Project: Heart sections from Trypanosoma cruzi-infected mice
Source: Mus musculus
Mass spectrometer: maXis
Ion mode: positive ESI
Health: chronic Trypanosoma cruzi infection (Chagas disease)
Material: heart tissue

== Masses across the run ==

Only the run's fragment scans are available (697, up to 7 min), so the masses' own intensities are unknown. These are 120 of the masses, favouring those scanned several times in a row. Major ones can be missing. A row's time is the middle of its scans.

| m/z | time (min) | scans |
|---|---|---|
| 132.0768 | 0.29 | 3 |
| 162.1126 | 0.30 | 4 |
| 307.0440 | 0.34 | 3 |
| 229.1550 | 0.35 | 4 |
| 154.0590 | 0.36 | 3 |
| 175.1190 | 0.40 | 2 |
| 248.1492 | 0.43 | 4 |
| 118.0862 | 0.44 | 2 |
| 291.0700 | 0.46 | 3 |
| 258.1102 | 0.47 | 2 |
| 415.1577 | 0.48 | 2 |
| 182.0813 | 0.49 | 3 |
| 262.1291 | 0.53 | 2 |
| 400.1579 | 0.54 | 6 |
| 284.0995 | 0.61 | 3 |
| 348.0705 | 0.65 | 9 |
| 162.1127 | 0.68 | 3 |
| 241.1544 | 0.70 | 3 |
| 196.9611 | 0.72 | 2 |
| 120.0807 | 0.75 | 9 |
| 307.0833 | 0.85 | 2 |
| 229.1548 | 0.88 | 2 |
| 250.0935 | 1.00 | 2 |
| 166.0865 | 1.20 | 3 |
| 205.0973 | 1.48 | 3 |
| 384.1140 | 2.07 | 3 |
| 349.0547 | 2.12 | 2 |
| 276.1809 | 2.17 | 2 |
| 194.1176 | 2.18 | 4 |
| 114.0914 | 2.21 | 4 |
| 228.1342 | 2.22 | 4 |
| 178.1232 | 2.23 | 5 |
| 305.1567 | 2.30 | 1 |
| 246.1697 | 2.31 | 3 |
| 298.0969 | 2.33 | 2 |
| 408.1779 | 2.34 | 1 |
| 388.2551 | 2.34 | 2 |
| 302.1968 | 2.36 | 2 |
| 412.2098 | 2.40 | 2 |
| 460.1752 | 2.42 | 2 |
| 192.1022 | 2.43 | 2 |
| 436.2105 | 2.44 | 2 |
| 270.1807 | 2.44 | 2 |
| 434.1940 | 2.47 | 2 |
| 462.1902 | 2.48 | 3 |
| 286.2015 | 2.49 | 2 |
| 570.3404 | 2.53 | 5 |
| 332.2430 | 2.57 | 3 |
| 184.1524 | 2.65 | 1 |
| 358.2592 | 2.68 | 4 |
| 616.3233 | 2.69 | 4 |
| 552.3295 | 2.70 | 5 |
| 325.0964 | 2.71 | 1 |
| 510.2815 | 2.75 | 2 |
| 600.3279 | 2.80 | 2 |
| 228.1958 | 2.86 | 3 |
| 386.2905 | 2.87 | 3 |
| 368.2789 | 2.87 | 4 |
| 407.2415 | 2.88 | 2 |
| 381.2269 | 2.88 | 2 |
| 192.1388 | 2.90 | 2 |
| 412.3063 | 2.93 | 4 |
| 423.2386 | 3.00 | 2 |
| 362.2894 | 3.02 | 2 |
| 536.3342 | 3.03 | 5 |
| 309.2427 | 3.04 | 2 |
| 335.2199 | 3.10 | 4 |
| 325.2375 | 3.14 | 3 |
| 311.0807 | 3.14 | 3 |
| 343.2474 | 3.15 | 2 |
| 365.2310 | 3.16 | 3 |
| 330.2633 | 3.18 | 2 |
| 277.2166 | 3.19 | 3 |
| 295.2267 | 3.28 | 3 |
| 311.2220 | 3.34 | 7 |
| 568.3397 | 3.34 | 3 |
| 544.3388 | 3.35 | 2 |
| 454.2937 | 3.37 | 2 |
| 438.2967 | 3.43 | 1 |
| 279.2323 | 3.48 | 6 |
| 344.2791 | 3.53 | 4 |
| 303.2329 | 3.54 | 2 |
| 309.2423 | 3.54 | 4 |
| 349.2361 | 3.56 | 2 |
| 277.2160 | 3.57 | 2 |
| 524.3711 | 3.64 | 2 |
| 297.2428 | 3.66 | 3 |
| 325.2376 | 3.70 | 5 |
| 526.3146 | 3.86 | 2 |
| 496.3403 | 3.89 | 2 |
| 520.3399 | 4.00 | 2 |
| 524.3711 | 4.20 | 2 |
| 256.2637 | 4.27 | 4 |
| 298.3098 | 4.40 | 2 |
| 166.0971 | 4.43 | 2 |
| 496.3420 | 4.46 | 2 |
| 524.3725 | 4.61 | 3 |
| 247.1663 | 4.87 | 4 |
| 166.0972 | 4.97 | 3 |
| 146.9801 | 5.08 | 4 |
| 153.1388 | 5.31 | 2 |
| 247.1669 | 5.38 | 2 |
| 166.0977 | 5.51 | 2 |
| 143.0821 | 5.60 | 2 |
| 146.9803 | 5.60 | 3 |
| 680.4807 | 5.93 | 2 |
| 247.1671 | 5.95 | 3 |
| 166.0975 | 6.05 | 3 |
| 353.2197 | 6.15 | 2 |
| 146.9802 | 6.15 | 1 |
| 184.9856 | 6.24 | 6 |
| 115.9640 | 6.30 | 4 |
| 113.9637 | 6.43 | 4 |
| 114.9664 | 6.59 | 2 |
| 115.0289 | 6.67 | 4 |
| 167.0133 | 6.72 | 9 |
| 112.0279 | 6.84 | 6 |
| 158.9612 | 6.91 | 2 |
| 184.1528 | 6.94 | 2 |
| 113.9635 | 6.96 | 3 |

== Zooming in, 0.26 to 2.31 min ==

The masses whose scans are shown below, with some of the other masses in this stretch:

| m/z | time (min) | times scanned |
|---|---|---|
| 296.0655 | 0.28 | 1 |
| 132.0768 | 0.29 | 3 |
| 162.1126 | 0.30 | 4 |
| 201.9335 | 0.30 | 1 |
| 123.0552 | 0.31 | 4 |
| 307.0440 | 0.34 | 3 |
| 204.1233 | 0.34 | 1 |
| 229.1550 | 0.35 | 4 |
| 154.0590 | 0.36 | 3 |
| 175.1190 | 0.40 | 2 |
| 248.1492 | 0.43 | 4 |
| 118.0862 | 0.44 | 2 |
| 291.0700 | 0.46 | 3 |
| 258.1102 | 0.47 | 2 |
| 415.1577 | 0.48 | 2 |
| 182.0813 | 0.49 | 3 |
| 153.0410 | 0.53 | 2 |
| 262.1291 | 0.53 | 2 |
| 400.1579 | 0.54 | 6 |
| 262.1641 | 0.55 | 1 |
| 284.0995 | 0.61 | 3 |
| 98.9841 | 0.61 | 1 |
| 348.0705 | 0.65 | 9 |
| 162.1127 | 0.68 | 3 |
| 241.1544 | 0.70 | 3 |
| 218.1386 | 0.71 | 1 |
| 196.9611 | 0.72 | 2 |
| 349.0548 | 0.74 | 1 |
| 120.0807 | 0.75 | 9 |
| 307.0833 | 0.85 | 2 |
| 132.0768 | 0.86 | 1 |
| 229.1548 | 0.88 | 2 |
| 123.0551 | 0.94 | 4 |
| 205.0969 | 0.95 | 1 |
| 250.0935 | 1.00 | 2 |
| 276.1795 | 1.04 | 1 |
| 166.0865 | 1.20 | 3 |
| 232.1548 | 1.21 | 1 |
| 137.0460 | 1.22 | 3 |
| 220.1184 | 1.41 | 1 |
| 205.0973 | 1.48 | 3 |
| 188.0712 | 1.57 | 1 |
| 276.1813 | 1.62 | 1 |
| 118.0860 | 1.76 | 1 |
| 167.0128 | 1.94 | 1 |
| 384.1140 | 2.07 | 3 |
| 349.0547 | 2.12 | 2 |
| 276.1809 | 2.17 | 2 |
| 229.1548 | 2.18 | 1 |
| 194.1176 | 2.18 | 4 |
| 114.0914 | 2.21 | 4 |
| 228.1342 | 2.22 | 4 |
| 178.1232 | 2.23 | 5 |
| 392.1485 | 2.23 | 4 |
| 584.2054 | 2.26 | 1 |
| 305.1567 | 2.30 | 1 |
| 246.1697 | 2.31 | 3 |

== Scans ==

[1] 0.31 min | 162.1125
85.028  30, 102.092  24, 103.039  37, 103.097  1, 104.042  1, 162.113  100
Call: The ion is C7H16NO3+. (p = 1.00).
Peak formulas, by exact mass: 162.113 precursor | 103.039 C4H7O3+ (loss of C3H9N) | 102.092 C5H12NO+ (loss of C2H4O2) | 85.028 C4H5O2+

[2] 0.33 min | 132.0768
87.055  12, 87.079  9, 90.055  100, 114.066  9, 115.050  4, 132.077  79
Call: Neutral formula C4H9N3O2 ([M+H]+); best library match Creatine, SMILES CN(CC(=O)O)C(=N)N. No standard was run, so an isomer is possible.
Peak formulas, by exact mass: 132.077 precursor | 115.050 C4H7N2O2+ (loss of NH3) | 114.066 C4H8N3O+ (loss of H2O) | 90.055 C3H8NO2+ (loss of CH2N2) | 87.055 C3H7N2O+ (loss of CH3NO)

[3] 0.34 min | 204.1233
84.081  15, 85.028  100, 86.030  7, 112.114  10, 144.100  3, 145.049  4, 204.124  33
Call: The ion is C9H18NO4+. (p = 1.00).
Peak formulas, by exact mass: 204.124 precursor | 85.028 C4H5O2+ | 84.081 C5H10N+

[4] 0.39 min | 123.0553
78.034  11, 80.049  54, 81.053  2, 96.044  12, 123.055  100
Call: The ion is C6H7N2O+. (p = 1.00). Class: Pyridines and derivatives.
Peak formulas, by exact mass: 123.055 precursor | 96.044 C5H6NO+ (loss of HCN) | 80.049 C5H6N+ (loss of HNCO) | 78.034 C5H4N+ (loss of CH3NO)

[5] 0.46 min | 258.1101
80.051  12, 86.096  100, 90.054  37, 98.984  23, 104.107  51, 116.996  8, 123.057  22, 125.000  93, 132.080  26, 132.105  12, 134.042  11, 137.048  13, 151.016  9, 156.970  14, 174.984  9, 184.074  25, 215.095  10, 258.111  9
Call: The ion is C8H21NO6P+. (p = 1.00).
Peak formulas, by exact mass: 258.111 precursor | 184.074 C5H15NO4P+ (loss of C3H6O2) | 137.048 C7H7NO2+• | 125.000 C2H6O4P+ | 104.107 C5H14NO+ | 98.984 H4O4P+ | 90.054 C3H8NO2+ | 86.096 C5H12N+

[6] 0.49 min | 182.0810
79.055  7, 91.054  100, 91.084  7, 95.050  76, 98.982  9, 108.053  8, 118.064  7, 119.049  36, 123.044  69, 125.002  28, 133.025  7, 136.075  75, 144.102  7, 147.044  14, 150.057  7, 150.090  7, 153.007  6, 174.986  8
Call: Formula C9H11NO3, ion [M+H]+. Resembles Tyrosine (c1cc(CC(N)C(=O)O)ccc1O) but not peak for peak; possibly an isomer. (Organic acids and derivatives > Carboxylic acids and derivatives).
Peak formulas, by exact mass: 147.044 C9H7O2+ (loss of H2O + NH3) | 136.075 C8H10NO+ (loss of CH2O2) | 123.044 C7H7O2+ (loss of C2H5NO) | 119.049 C8H7O+ (loss of CH5NO2) | 95.050 C6H7O+ (loss of C3H5NO2) | 91.054 C7H7+ (loss of C2H5NO3)

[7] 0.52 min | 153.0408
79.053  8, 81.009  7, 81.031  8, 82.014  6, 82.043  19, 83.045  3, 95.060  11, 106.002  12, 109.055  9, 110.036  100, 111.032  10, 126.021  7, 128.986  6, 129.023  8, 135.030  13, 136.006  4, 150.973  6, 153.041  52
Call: Likely formula C5H4N4O2 ([M+H]+, ion C5H5N4O2+). (p = 0.96).
Chance of each structure for C5H4N4O2 [M+H]+: Oxypurinol, O=c1nc2[nH][nH]cc-2c(=O)[nH]1 19% | 1-hydroxy-7H-purin-8-one, O=c1nc2ncn(O)cc-2[nH]1 10% | 3-hydroxy-7H-purin-6-one, O=c1ncn(O)c2nc[nH]c12 7% | none of these 64%
Peak formulas, by exact mass: 153.041 precursor | 135.030 C5H3N4O+ (loss of H2O) | 110.036 C4H4N3O+ (loss of HNCO) | 81.009 C3HN2O+ (loss of C2H4N2O)

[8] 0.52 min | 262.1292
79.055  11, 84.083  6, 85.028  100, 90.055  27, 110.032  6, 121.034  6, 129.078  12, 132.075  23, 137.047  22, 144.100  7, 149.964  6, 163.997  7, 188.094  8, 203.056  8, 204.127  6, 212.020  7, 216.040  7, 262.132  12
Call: Fragments are those of a acylcarnitine. Mass fits CAR 4:1;O2, C11H19NO6, as [M+H]+.
Peak formulas, by exact mass: 203.056 C8H11O6+ (loss of C3H9N) | 137.047 C7H7NO2+• | 90.055 C3H8NO2+ | 85.028 C4H5O2+ | 79.055 C6H7+

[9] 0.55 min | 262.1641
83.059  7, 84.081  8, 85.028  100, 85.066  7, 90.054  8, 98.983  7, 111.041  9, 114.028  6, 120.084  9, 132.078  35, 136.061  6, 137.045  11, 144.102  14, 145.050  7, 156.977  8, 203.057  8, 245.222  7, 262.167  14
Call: [M+H]+ of CAR 5:0;O, C12H23NO5 (rule-based lipid annotation). Only the carbons, unsaturation and extra oxygens of the chain are known.
Peak formulas, by exact mass: 262.167 precursor | 145.050 C6H9O4+ | 144.102 C7H14NO2+ | 137.045 C4H9O5+ | 136.061 C4H10NO4+ | 90.054 C3H8NO2+ | 85.066 C5H9O+ | 85.028 C4H5O2+ | 84.081 C5H10N+

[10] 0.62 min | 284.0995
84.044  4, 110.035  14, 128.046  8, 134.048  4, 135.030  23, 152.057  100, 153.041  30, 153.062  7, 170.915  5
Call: Likely formula C10H13N5O5 ([M+H]+, ion C10H14N5O5+). (p = 0.97).
Chance of each structure for C10H13N5O5 [M+H]+: Guanosine, Nc1nc2c(ncn2C2OC(CO)C(O)C2O)c(=O)[nH]1 42% | none of these 58%
Peak formulas, by exact mass: 153.041 C5H5N4O2+ | 152.057 C5H6N5O+ | 110.035 C4H4N3O+ | 84.044 C4H6NO+

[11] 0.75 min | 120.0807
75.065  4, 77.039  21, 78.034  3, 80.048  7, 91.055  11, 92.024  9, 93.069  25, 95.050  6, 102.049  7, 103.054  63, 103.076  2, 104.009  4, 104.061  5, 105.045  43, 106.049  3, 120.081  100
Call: The ion is C8H10N+. Possibly formed in the source. (p = 1.00).
Peak formulas, by exact mass: 120.081 precursor | 103.054 C8H7+ (loss of NH3) | 93.069 C7H9+ (loss of HCN) | 91.055 C7H7+ (loss of CH3N) | 78.034 C5H4N+ (loss of C3H6) | 77.039 C6H5+ (loss of C2H5N)

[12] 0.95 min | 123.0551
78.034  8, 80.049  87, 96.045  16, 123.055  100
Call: The ion is C6H7N2O+. (p = 1.00). Class: Pyridines and derivatives.
Peak formulas, by exact mass: 123.055 precursor | 96.045 C5H6NO+ (loss of HCN) | 80.049 C5H6N+ (loss of HNCO) | 78.034 C5H4N+ (loss of CH3NO)

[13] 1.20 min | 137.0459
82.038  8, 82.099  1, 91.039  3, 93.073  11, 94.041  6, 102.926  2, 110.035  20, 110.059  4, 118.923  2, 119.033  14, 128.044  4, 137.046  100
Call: Likely formula C5H4N4O ([M+H]+, ion C5H5N4O+).

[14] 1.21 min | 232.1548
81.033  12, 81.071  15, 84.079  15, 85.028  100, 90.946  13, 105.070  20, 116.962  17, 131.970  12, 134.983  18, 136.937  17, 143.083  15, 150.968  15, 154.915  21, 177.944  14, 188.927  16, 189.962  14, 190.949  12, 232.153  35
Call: Tentative composition C11H22NO4+. Some main peaks are unassigned, so the spectrum may be mixed.

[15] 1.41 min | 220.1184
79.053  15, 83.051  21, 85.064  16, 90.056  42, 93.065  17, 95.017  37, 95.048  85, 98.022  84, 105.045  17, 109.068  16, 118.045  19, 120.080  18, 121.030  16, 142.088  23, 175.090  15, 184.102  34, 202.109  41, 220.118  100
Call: The ion is C9H18NO5+. A better scan would help confirm this.

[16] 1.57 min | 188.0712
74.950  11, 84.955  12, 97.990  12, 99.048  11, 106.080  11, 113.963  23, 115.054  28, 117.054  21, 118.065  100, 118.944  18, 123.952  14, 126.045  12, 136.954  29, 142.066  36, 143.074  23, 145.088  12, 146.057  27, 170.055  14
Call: The ion is C11H10NO2+. Some main peaks are unassigned, so the spectrum may be mixed.

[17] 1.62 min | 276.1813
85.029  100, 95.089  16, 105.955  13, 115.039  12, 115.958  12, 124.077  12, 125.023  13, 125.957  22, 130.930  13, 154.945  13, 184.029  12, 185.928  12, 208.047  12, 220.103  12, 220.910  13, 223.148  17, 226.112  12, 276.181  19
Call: Tentative composition C13H26NO5+. A better scan would help confirm this. Some main peaks are unassigned, so the spectrum may be mixed.

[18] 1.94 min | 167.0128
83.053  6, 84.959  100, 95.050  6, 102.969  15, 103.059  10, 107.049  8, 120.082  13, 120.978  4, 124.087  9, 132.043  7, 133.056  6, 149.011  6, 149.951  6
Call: Likely inorganic or metal-containing ion. (p = 0.80)

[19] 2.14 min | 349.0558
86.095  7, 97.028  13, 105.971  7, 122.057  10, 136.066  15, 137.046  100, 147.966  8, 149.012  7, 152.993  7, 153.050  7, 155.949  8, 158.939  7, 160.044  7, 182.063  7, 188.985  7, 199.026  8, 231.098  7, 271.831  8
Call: Tentatively Inosine-5'-monophosphate, O=c1nc[nH]c2c1ncn2C1OC(COP(=O)(O)O)C(O)C1O or a related isomer (C10H13N4O8P, [M+H]+). (p = 0.56).
Chance of each structure for C10H13N4O8P [M+H]+: Inosine-5'-monophosphate, O=c1nc[nH]c2c1ncn2C1OC(COP(=O)(O)O)C(O)C1O 35% | Inosine 2'-phosphate, O=c1nc[nH]c2c1ncn2C1OC(CO)C(O)C1OP(=O)(O)O 4% | inosine 3'-monophosphate, O=P(O)(O)OC1C(CO)OC(n2cnc3c(O)ncnc32)C1O 4% | O=C1N=CN=C2C1N=CN2C1OC(COP(=O)(O)O)C(O)C1O 4% | none of these 53%
Peak formulas, by exact mass: 153.050 C3H9N2O5+ | 97.028 C5H5O2+

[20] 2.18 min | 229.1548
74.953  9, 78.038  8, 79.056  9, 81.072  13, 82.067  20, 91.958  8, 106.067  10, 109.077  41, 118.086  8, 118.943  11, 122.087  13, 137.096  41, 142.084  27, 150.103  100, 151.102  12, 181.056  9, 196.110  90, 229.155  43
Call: Likely formula C11H20N2O3 ([M+H]+, ion C11H21N2O3+). (p = 0.72). Class: Carboxylic acids and derivatives. A better scan would help confirm this.
Chance of each structure for C11H20N2O3 [M+H]+: Leucylproline, CC(C)CC(N)C(=O)N1CCCC1C(=O)O 12% | H-Ile-Pro-OH, CCC(C)C(N)C(=O)N1CCCC1C(=O)O 4% | none of these 84%
Peak formulas, by exact mass: 229.155 precursor | 196.110 C11H16O3+• | 150.103 C10H14O+• | 137.096 C9H13O+ (loss of C2H8N2O2) | 118.086 C5H12NO2+ | 109.077 C6H9N2+

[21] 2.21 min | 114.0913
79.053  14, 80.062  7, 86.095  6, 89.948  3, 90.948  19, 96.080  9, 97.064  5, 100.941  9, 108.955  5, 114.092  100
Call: The ion is C6H12NO+.

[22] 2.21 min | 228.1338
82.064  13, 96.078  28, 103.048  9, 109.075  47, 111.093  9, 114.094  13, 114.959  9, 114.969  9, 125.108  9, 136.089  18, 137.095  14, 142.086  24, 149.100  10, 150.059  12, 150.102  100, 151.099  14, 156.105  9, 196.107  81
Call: Tentative composition C10H18N3O3+. A better scan would help confirm this. (p = 0.65).
Peak formulas, by exact mass: 196.107 C9H14N3O2+ (loss of CH4O) | 151.099 C9H13NO+• | 150.102 C8H12N3+ (loss of C2H6O3) | 142.086 C7H12NO2+ (loss of C3H6N2O) | 137.095 C9H13O+ (loss of CH5N3O2) | 136.089 C9H12O+• | 125.108 C7H13N2+ | 109.075 C6H9N2+

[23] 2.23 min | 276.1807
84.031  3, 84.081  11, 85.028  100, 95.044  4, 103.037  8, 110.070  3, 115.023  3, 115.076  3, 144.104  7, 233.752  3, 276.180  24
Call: Likely formula C13H25NO5 ([M+H]+, ion C13H26NO5+). (p = 0.88).
Peak formulas, by exact mass: 276.180 precursor | 85.028 C4H5O2+ | 84.081 C5H10N+

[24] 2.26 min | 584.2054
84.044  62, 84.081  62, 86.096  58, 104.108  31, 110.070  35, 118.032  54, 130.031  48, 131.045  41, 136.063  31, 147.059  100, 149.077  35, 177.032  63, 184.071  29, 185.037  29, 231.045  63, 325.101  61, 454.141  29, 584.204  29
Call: Likely formula C21H37N5O10S2 ([M+H]+, ion C21H38N5O10S2+). A better scan would help confirm this. (p = 0.77).
Chance of each structure for C21H37N5O10S2 [M+H]+: CC(C)(CO)C(O)C(=O)NCCC(=O)NCCSSCC(NC(=O)CCC(N)C(=O)O)C(=O)NCC(=O)O (in silico) 14% | none of these 86%
Peak formulas, by exact mass: 584.204 precursor | 184.071 C7H10N3O3+ | 147.059 C5H11N2OS+ | 136.063 C5H6N5+ | 131.045 C4H7N2O3+ | 118.032 C4H8NOS+ | 104.108 C5H14NO+ | 86.096 C5H12N+ | 84.081 C5H10N+ | 84.044 C4H6NO+

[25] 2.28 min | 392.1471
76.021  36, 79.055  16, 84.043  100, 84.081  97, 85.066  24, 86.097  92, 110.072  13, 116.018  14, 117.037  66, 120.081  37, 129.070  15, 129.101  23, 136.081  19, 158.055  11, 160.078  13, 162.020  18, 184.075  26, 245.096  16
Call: Likely Dimetotiazine, CC(CN1c2ccccc2Sc2ccc(S(=O)(=O)N(C)C)cc21)N(C)C or a close isomer (C19H25N3O2S2, [M+H]+). A better scan would help confirm this. (p = 0.77).
Chance of each structure for C19H25N3O2S2 [M+H]+: Dimetotiazine, CC(CN1c2ccccc2Sc2ccc(S(=O)(=O)N(C)C)cc21)N(C)C 40% | none of these 60%
Peak formulas, by exact mass: 245.096 C13H15N3S+• | 184.075 C12H10NO+ | 160.078 C7H14NOS+ | 129.101 C6H13N2O+ | 129.070 C10H9+ | 120.081 C8H10N+ | 117.037 C5H9OS+ | 110.072 C5H8N3+ | 86.097 C5H12N+ | 85.066 C5H9O+ | 84.081 C5H10N+ | 84.043 C4H6NO+ | 79.055 C6H7+ | 76.021 C2H6NS+

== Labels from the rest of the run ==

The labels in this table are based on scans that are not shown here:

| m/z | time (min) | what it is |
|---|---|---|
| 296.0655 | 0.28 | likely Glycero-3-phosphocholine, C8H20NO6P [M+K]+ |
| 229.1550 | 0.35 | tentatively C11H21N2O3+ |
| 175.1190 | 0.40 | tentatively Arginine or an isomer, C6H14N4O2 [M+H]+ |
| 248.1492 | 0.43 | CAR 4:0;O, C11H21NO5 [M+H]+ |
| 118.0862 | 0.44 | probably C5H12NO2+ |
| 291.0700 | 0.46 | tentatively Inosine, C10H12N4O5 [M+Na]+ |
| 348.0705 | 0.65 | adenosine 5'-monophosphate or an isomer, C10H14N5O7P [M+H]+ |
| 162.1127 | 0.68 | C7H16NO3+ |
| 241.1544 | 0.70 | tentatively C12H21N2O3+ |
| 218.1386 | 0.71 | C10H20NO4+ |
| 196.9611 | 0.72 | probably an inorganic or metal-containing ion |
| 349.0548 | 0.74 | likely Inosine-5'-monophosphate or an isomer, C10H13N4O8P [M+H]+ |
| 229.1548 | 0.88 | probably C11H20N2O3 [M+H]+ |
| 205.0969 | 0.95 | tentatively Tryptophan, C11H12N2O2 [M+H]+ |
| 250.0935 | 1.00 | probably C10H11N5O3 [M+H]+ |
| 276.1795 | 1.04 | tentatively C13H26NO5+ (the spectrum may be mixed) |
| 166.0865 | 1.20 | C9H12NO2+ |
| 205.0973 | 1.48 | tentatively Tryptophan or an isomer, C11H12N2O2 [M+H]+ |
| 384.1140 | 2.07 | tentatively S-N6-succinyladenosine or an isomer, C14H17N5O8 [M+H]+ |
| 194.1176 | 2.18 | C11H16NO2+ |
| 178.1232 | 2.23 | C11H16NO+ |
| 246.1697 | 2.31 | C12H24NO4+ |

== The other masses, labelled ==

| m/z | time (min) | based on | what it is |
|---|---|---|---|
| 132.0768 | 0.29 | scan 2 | putatively Creatine, C4H9N3O2 [M+H]+ |
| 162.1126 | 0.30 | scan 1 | C7H16NO3+ |
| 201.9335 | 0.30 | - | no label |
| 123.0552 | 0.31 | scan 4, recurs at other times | C6H7N2O+ (perhaps background, or a peak's tail) |
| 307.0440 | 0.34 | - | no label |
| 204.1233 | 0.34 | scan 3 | C9H18NO4+ |
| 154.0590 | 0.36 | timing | probably [M+Na]+ of the molecule that gives 132.0768 (putatively Creatine) |
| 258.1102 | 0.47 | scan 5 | C8H21NO6P+ |
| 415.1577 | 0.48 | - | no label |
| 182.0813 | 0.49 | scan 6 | tentatively Tyrosine or an isomer, C9H11NO3 [M+H]+ |
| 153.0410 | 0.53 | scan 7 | probably C5H4N4O2 [M+H]+ |
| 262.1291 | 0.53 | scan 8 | CAR 4:1;O2, C11H19NO6 [M+H]+ |
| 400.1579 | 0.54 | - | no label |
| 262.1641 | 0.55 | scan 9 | CAR 5:0;O, C12H23NO5 [M+H]+ |
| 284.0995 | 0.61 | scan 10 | probably C10H13N5O5 [M+H]+ |
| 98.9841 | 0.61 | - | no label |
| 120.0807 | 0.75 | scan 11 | C8H10N+ |
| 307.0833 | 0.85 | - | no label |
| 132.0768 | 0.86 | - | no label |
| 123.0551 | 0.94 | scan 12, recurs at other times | C6H7N2O+ (perhaps background, or a peak's tail) |
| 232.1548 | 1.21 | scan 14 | tentatively C11H22NO4+ (the spectrum may be mixed) |
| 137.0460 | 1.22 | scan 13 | probably C5H4N4O [M+H]+ |
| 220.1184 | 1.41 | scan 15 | probably C9H18NO5+ |
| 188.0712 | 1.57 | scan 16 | probably C11H10NO2+ (the spectrum may be mixed) |
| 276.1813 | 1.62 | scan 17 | tentatively C13H26NO5+ (the spectrum may be mixed) |
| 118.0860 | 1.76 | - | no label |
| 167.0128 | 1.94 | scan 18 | probably an inorganic or metal-containing ion |
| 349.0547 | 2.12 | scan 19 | tentatively Inosine-5'-monophosphate or an isomer, C10H13N4O8P [M+H]+ |
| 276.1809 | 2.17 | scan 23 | probably C13H25NO5 [M+H]+ |
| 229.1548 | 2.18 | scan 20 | probably C11H20N2O3 [M+H]+ |
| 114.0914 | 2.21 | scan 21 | probably C6H12NO+ |
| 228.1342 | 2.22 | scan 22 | tentatively C10H18N3O3+ |
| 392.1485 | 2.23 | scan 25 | likely Dimetotiazine or an isomer, C19H25N3O2S2 [M+H]+ |
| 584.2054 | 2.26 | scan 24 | probably C21H37N5O10S2 [M+H]+ |
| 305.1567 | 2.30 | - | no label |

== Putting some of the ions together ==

- At 0.29 min, 2 masses probably come from one molecule, putatively Creatine (C4H9N3O2): 132.0768 [M+H]+ and 154.0590 [M+Na]+.